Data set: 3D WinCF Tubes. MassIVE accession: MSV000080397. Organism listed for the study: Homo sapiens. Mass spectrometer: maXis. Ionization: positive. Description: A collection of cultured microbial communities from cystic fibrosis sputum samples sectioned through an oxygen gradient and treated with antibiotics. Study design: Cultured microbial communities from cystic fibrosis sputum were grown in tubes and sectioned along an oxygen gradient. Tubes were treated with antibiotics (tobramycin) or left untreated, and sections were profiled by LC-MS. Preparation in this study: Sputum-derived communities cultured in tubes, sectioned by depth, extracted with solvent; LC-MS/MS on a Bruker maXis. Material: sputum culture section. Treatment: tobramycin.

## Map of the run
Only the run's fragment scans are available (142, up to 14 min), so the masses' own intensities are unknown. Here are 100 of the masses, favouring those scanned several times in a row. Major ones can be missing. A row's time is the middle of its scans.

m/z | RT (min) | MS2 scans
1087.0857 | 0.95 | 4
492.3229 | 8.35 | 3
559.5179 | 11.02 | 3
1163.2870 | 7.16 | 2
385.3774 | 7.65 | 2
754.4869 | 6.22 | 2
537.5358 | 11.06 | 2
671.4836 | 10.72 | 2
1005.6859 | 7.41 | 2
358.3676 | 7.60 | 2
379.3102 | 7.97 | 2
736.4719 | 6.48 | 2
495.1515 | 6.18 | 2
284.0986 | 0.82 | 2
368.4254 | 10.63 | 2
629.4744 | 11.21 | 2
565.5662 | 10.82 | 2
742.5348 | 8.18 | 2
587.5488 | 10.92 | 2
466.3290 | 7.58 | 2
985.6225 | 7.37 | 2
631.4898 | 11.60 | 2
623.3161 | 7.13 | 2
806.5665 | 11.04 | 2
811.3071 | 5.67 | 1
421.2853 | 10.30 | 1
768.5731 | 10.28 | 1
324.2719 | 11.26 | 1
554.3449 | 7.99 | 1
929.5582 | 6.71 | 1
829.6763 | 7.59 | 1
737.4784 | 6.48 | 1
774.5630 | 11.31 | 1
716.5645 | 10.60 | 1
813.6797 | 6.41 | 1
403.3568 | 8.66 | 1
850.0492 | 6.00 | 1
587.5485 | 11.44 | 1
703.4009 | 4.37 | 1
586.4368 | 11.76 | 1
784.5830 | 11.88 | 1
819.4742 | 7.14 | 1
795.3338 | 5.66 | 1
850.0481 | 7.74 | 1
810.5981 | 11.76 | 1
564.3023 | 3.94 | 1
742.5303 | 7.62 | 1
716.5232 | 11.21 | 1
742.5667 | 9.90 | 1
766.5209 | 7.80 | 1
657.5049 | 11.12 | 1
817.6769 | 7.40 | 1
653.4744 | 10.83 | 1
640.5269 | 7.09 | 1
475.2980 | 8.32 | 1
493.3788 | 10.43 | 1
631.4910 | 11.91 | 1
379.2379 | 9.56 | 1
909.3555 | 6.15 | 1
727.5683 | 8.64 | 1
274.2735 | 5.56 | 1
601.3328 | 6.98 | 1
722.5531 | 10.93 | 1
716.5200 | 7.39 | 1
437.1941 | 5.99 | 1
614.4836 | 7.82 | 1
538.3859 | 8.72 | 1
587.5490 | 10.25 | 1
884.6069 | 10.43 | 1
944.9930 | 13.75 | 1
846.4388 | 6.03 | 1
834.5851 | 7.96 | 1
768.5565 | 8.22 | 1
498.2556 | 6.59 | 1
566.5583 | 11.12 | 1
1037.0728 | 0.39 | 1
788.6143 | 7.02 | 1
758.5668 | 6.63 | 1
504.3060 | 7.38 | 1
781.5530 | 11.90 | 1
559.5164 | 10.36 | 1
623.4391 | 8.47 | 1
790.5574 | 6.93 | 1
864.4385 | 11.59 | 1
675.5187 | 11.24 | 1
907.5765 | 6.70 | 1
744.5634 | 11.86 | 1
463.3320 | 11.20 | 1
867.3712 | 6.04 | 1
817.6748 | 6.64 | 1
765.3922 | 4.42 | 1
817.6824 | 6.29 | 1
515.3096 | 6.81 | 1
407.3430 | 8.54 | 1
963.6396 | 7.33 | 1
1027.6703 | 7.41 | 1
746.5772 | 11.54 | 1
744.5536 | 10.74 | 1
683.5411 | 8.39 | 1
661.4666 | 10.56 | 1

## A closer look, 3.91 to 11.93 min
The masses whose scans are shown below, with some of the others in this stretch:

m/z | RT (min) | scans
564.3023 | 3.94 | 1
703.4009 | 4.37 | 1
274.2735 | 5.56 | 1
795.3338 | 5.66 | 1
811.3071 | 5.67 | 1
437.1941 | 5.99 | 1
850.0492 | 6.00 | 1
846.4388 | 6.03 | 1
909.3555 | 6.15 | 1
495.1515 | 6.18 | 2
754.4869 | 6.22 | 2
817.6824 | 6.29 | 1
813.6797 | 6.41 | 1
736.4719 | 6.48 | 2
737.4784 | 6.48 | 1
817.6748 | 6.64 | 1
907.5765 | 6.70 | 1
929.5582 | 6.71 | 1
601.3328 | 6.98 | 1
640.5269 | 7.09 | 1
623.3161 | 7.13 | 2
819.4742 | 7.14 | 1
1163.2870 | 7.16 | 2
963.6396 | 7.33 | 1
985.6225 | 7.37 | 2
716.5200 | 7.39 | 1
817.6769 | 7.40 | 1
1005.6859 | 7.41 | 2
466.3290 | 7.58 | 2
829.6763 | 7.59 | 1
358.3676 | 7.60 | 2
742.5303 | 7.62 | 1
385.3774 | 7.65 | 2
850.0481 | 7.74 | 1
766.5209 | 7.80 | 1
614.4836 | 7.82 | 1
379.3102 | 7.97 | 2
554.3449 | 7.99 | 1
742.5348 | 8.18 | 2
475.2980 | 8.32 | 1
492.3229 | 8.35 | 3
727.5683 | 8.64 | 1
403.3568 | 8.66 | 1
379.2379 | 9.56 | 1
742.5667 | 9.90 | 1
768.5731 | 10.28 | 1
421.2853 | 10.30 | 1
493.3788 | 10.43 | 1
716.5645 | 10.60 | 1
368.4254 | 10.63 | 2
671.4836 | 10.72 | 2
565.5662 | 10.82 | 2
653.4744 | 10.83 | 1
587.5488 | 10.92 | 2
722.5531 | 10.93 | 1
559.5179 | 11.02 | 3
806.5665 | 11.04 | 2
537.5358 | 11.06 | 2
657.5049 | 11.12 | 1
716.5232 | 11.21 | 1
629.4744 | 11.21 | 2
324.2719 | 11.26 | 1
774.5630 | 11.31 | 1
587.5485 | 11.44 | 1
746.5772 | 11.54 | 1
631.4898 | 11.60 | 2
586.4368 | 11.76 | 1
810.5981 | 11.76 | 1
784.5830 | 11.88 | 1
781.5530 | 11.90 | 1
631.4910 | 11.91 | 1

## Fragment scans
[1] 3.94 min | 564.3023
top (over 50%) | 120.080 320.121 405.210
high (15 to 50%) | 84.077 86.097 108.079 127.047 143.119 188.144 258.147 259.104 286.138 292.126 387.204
Best ion formula, uncertain: C27H42N5O8+.
Fragment ions:
  m/z 86.097 C5H12N+
  m/z 120.080 C8H10N+
  m/z 143.119 C7H15N2O+
  m/z 188.144 C13H18N+
  m/z 258.147 C16H20NO2+
  m/z 259.104 C9H15N4O5+
  m/z 286.138 C12H20N3O5+
  m/z 405.210 C20H29N4O5+

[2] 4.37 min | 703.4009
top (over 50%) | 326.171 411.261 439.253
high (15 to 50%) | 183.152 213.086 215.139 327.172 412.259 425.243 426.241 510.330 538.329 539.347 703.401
Ion C35H55N6O9+, likely [M+H]+ of C35H54N6O9; structure open. A better scan would help confirm this.
Fragment ions:
  m/z 215.139 C10H19N2O3+
  m/z 412.259 C24H34N3O3+
  m/z 425.243 C25H33N2O4+
  m/z 426.241 C17H36N3O9+
  m/z 703.401 C35H55N6O9+ (precursor)

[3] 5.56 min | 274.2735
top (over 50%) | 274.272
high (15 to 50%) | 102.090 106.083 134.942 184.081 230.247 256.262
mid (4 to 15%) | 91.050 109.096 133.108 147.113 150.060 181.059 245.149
Ion formula C16H36NO2+; adduct and structure open.

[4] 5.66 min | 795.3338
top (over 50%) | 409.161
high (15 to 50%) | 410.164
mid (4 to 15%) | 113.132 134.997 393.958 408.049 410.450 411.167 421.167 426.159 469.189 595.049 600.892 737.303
Best ion formula, uncertain: C44H52NaO12+. This ion alone may not settle the call.
Fragment ions:
  m/z 113.132 C8H17+

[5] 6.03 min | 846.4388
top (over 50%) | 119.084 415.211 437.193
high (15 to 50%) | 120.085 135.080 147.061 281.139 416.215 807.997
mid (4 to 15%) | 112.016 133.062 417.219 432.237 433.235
Best ion formula, uncertain: C48H64NO12+. This ion alone may not settle the call.
Fragment ions:
  m/z 119.084 C9H11+
  m/z 135.080 C9H11O+
  m/z 281.139 C15H21O5+
  m/z 415.211 C24H31O6+
  m/z 432.237 C24H34NO6+
  m/z 433.235 C28H33O4+
  m/z 437.193 C26H29O6+

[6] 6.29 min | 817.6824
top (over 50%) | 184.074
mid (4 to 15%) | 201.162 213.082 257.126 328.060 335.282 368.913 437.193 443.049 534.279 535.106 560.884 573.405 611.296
Probably PC O-38:2, C46H90NO7P, as [M+NH4]+. A better scan would help confirm this.
Fragment ions:
  m/z 201.162 C15H21+

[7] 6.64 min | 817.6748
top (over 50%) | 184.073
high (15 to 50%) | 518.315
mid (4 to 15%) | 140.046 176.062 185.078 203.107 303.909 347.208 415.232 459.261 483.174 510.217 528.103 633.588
A weak lead: PC O-38:2, C46H90NO7P, [M+NH4]+. A better scan would help confirm this.
Fragment ions:
  m/z 140.046 C3H11NO3P+
  m/z 203.107 C13H15O2+

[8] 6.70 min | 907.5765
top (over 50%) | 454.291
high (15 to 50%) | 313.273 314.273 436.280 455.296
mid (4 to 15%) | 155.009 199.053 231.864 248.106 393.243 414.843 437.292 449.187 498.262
Best ion formula, uncertain: C42H89N2O14P2+.

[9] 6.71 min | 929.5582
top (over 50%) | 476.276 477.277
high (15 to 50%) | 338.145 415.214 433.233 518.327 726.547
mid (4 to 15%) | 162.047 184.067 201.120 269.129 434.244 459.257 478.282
Best ion formula, uncertain: C42H88N2NaO14P2+. This ion alone may not settle the call.
Fragment ions:
  m/z 201.120 C7H18N2NaO3+

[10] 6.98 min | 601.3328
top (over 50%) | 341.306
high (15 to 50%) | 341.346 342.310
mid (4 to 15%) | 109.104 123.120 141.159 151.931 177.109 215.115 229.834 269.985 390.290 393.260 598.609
Best ion formula, uncertain: C27H54O12P+.
Fragment ions:
  m/z 341.306 C21H41O3+

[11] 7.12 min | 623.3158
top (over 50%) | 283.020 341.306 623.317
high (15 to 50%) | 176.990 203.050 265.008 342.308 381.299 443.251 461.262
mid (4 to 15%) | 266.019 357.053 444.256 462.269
A weak lead: LPI 18:0, C27H53O12P, [M+Na]+.
Fragment ions:
  m/z 341.306 C21H41O3+
  m/z 357.053 C9H19NaO11P+
  m/z 443.251 C21H41NaO6P+
  m/z 461.262 C21H43NaO7P+
  m/z 623.317 C27H53NaO12P+ (precursor)

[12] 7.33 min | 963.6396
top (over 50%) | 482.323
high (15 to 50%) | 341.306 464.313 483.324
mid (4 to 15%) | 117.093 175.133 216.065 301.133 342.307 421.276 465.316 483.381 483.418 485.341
Best ion formula, uncertain: C46H97N2O14P2+. A better scan would help confirm this.
Fragment ions:
  m/z 175.133 C9H19O3+
  m/z 216.065 C12H10NO3+

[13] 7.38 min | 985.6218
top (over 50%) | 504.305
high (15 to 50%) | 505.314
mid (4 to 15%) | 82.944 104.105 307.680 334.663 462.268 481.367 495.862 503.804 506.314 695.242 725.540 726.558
Best ion formula, uncertain: C46H96N2NaO14P2+. A better scan would help confirm this.

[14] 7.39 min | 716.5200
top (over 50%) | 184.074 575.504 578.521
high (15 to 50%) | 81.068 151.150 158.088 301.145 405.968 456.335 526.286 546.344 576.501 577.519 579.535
Best ion formula, uncertain: C39H75NO8P+. Class: Glycerophospholipids.
Fragment ions:
  m/z 81.068 C6H9+
  m/z 575.504 C37H67O4+
  m/z 577.519 C37H69O4+
  m/z 579.535 C37H71O4+

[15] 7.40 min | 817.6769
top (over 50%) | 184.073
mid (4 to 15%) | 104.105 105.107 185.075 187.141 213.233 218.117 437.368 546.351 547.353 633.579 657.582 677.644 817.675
Best ion formula, uncertain: C46H94N2O7P+.
Fragment ions:
  m/z 213.233 C13H29N2+
  m/z 218.117 C13H16NO2+
  m/z 437.368 C26H49N2O3+
  m/z 657.582 C43H77O4+
  m/z 817.675 C46H94N2O7P+ (precursor)

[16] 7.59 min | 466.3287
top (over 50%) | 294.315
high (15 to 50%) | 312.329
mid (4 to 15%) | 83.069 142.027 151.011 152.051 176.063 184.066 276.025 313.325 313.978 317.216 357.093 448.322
A weak lead: LPE O-18:1, C23H48NO6P, [M+H]+.
Fragment ions:
  m/z 294.315 C20H40N+

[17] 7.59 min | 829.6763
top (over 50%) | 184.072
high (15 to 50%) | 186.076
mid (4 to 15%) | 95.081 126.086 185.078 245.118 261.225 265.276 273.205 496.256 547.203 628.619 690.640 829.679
Best ion formula, uncertain: C47H94N2O7P+.
Fragment ions:
  m/z 273.205 C15H29O4+
  m/z 690.640 C44H84NO4+
  m/z 829.679 C47H94N2O7P+ (precursor)

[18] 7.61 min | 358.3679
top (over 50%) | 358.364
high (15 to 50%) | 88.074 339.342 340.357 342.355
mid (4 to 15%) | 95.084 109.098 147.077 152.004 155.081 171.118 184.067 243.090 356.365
Ion formula C22H48NO2+; adduct and structure open.

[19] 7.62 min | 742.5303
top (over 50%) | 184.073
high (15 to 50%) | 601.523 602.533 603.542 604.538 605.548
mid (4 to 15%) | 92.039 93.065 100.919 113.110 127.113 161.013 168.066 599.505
Best ion formula, uncertain: C41H77NO8P+. A better scan would help confirm this.
Fragment ions:
  m/z 168.066 C8H10NO3+
  m/z 599.505 C39H67O4+
  m/z 605.548 C39H73O4+

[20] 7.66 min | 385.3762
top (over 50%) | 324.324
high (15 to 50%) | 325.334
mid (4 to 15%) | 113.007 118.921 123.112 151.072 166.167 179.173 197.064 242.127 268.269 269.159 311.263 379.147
Best ion formula, uncertain: C23H49N2O2+. A better scan would help confirm this.
Fragment ions:
  m/z 324.324 C21H42NO+ (C2H7NO lost)
Candidates for C23H48N2O2 [M+H]+, with the chance of each:
  N,N-dimethyl-3-(octadecanoylamino)propan-1-amine oxide, CCCCCCCCCCCCCCCCCC(=O)NCCC[N+](C)(C)[O-]: 0.31
  none of these: 0.69

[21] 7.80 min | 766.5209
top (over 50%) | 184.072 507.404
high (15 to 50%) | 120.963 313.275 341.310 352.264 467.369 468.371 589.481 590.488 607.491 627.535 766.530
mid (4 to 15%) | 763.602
Neutral losses: C6H8O6 to 590.488. No formula scored well. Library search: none.

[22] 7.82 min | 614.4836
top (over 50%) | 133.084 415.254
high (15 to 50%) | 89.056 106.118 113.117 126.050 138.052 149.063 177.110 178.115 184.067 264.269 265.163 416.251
Best ion formula, uncertain: C31H68NO10+. Much of the strong signal is not assigned to this ion.

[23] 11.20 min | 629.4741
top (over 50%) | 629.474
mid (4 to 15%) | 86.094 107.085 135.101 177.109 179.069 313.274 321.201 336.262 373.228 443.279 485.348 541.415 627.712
Best ion formula, uncertain: C37H66NaO6+. This ion alone may not settle the call.

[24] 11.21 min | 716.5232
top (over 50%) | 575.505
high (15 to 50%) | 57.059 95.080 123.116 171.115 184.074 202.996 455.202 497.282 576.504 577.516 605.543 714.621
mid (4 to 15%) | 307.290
Best ion formula, uncertain: C39H75NO8P+. Class: Glycerophospholipids.
Fragment ions:
  m/z 123.116 C9H15+
  m/z 171.115 C13H15+
  m/z 575.505 C37H67O4+
  m/z 577.516 C37H69O4+

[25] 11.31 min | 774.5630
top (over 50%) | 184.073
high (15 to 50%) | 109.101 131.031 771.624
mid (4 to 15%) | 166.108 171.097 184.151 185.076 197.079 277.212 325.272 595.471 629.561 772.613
Best ion formula, uncertain: C42H81NO9P+. Class: Glycerophospholipids.
Fragment ions:
  m/z 109.101 C8H13+
  m/z 166.108 C6H16NO4+
  m/z 197.079 C10H13O4+
  m/z 325.272 C20H37O3+
  m/z 629.561 C38H78O4P+

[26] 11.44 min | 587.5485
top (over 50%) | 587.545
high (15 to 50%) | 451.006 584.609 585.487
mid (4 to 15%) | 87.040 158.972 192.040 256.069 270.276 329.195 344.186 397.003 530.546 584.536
Ion formula C36H72N2NaO2+; adduct and structure open. This ion alone may not settle the call. Much of the strong signal is not assigned to this ion.

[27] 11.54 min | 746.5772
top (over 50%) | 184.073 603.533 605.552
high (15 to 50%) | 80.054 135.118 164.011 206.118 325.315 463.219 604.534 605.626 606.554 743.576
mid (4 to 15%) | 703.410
Neutral losses: C2H8NO4P to 605.552. Small ions: 135.118 C10H15+. No formula scored well. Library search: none.

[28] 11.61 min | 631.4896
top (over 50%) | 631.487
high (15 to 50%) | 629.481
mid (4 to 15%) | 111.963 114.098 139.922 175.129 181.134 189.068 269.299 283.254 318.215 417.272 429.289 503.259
Best ion formula, uncertain: C39H67O6+. A better scan would help confirm this.

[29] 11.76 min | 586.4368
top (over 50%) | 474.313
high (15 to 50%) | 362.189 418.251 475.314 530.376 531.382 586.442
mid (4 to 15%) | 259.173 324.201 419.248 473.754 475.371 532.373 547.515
Best ion formula, uncertain: C38H56N3O2+. A better scan would help confirm this.
Fragment ions:
  m/z 418.251 C26H32N3O2+
  m/z 474.313 C30H40N3O2+
  m/z 530.376 C34H48N3O2+ (C4H8 lost)
  m/z 586.442 C38H56N3O2+ (precursor)

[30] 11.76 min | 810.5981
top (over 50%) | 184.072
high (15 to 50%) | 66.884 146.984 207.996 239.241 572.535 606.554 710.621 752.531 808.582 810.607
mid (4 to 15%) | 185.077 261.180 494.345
Ion C46H85NO8P+, likely [M+H]+ of C46H84NO8P; structure open. Class: Glycerophospholipids.
Fragment ions:
  m/z 146.984 C4H4O4P+
  m/z 810.607 C46H85NO8P+ (precursor)

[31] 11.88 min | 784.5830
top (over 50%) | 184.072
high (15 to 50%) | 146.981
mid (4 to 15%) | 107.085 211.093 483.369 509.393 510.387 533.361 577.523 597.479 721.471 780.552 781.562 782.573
Probably PC 36:3, C44H82NO8P, as [M+H]+.
Fragment ions:
  m/z 107.085 C8H11+
  m/z 509.393 C27H58O6P+
  m/z 510.387 C26H57NO6P+
  m/z 533.361 C28H54O7P+
  m/z 597.479 C32H70O7P+

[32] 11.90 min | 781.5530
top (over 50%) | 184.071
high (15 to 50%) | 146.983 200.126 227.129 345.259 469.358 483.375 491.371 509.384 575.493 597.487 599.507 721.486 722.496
Best ion formula, uncertain: C42H80NNaO8P+. What was isolated is the M+1 isotope of that ion.

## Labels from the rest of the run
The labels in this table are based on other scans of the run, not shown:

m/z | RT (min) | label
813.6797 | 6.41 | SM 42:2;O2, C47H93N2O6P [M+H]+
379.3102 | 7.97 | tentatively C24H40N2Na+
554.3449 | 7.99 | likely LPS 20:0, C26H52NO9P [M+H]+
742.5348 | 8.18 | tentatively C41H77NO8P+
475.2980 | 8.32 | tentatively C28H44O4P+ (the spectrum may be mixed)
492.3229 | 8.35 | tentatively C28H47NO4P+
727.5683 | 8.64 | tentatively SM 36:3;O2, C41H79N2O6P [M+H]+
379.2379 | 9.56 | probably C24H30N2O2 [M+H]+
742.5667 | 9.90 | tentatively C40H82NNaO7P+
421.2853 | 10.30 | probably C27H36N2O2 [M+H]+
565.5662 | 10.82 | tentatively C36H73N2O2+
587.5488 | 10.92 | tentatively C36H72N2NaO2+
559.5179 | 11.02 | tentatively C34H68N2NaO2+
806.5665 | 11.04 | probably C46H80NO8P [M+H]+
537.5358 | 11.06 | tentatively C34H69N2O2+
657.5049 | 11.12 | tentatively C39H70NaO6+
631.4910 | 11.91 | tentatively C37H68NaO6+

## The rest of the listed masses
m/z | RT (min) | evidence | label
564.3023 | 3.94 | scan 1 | tentatively C27H42N5O8+
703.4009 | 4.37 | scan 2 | probably C35H54N6O9 [M+H]+
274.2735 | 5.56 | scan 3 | probably C16H36NO2+
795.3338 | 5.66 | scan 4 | tentatively C44H52NaO12+
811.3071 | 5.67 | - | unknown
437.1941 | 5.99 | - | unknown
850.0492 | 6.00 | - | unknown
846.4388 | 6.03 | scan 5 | tentatively C48H64NO12+
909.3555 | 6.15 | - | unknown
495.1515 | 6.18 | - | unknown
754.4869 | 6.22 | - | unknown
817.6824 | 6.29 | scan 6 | likely PC O-38:2, C46H90NO7P [M+NH4]+
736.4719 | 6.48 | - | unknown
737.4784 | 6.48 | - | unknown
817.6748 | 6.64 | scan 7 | tentatively PC O-38:2, C46H90NO7P [M+NH4]+
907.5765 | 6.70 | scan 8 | tentatively C42H89N2O14P2+
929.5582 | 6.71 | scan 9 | tentatively C42H88N2NaO14P2+
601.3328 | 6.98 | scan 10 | tentatively C27H54O12P+
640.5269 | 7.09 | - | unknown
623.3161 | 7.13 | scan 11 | tentatively LPI 18:0, C27H53O12P [M+Na]+
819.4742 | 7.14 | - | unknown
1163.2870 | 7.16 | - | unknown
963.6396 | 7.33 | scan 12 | tentatively C46H97N2O14P2+
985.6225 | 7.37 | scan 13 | tentatively C46H96N2NaO14P2+
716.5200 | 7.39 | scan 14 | tentatively C39H75NO8P+
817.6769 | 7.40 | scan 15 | tentatively C46H94N2O7P+
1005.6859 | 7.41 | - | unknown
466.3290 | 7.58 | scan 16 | tentatively LPE O-18:1, C23H48NO6P [M+H]+
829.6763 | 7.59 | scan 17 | tentatively C47H94N2O7P+
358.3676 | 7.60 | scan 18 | probably C22H48NO2+
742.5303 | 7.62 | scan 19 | tentatively C41H77NO8P+
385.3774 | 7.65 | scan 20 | tentatively C23H49N2O2+
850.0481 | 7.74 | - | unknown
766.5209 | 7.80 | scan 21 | unknown
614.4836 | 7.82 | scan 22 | tentatively C31H68NO10+ (the spectrum may be mixed)
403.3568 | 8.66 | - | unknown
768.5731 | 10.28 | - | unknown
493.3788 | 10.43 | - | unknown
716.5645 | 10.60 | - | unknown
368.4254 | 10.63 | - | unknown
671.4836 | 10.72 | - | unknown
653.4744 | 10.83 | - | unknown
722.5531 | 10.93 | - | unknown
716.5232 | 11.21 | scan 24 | tentatively C39H75NO8P+
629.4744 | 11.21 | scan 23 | tentatively C37H66NaO6+
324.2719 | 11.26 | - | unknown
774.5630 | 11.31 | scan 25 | tentatively C42H81NO9P+
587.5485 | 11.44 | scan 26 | probably C36H72N2NaO2+ (the spectrum may be mixed)
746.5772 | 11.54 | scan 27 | unknown
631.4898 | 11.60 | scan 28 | tentatively C39H67O6+
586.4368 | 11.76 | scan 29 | tentatively C38H56N3O2+
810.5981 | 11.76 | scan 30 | probably C46H84NO8P [M+H]+
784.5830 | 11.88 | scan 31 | likely PC 36:3, C44H82NO8P [M+H]+
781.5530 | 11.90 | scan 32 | perhaps an isotope peak of C42H80NNaO8P+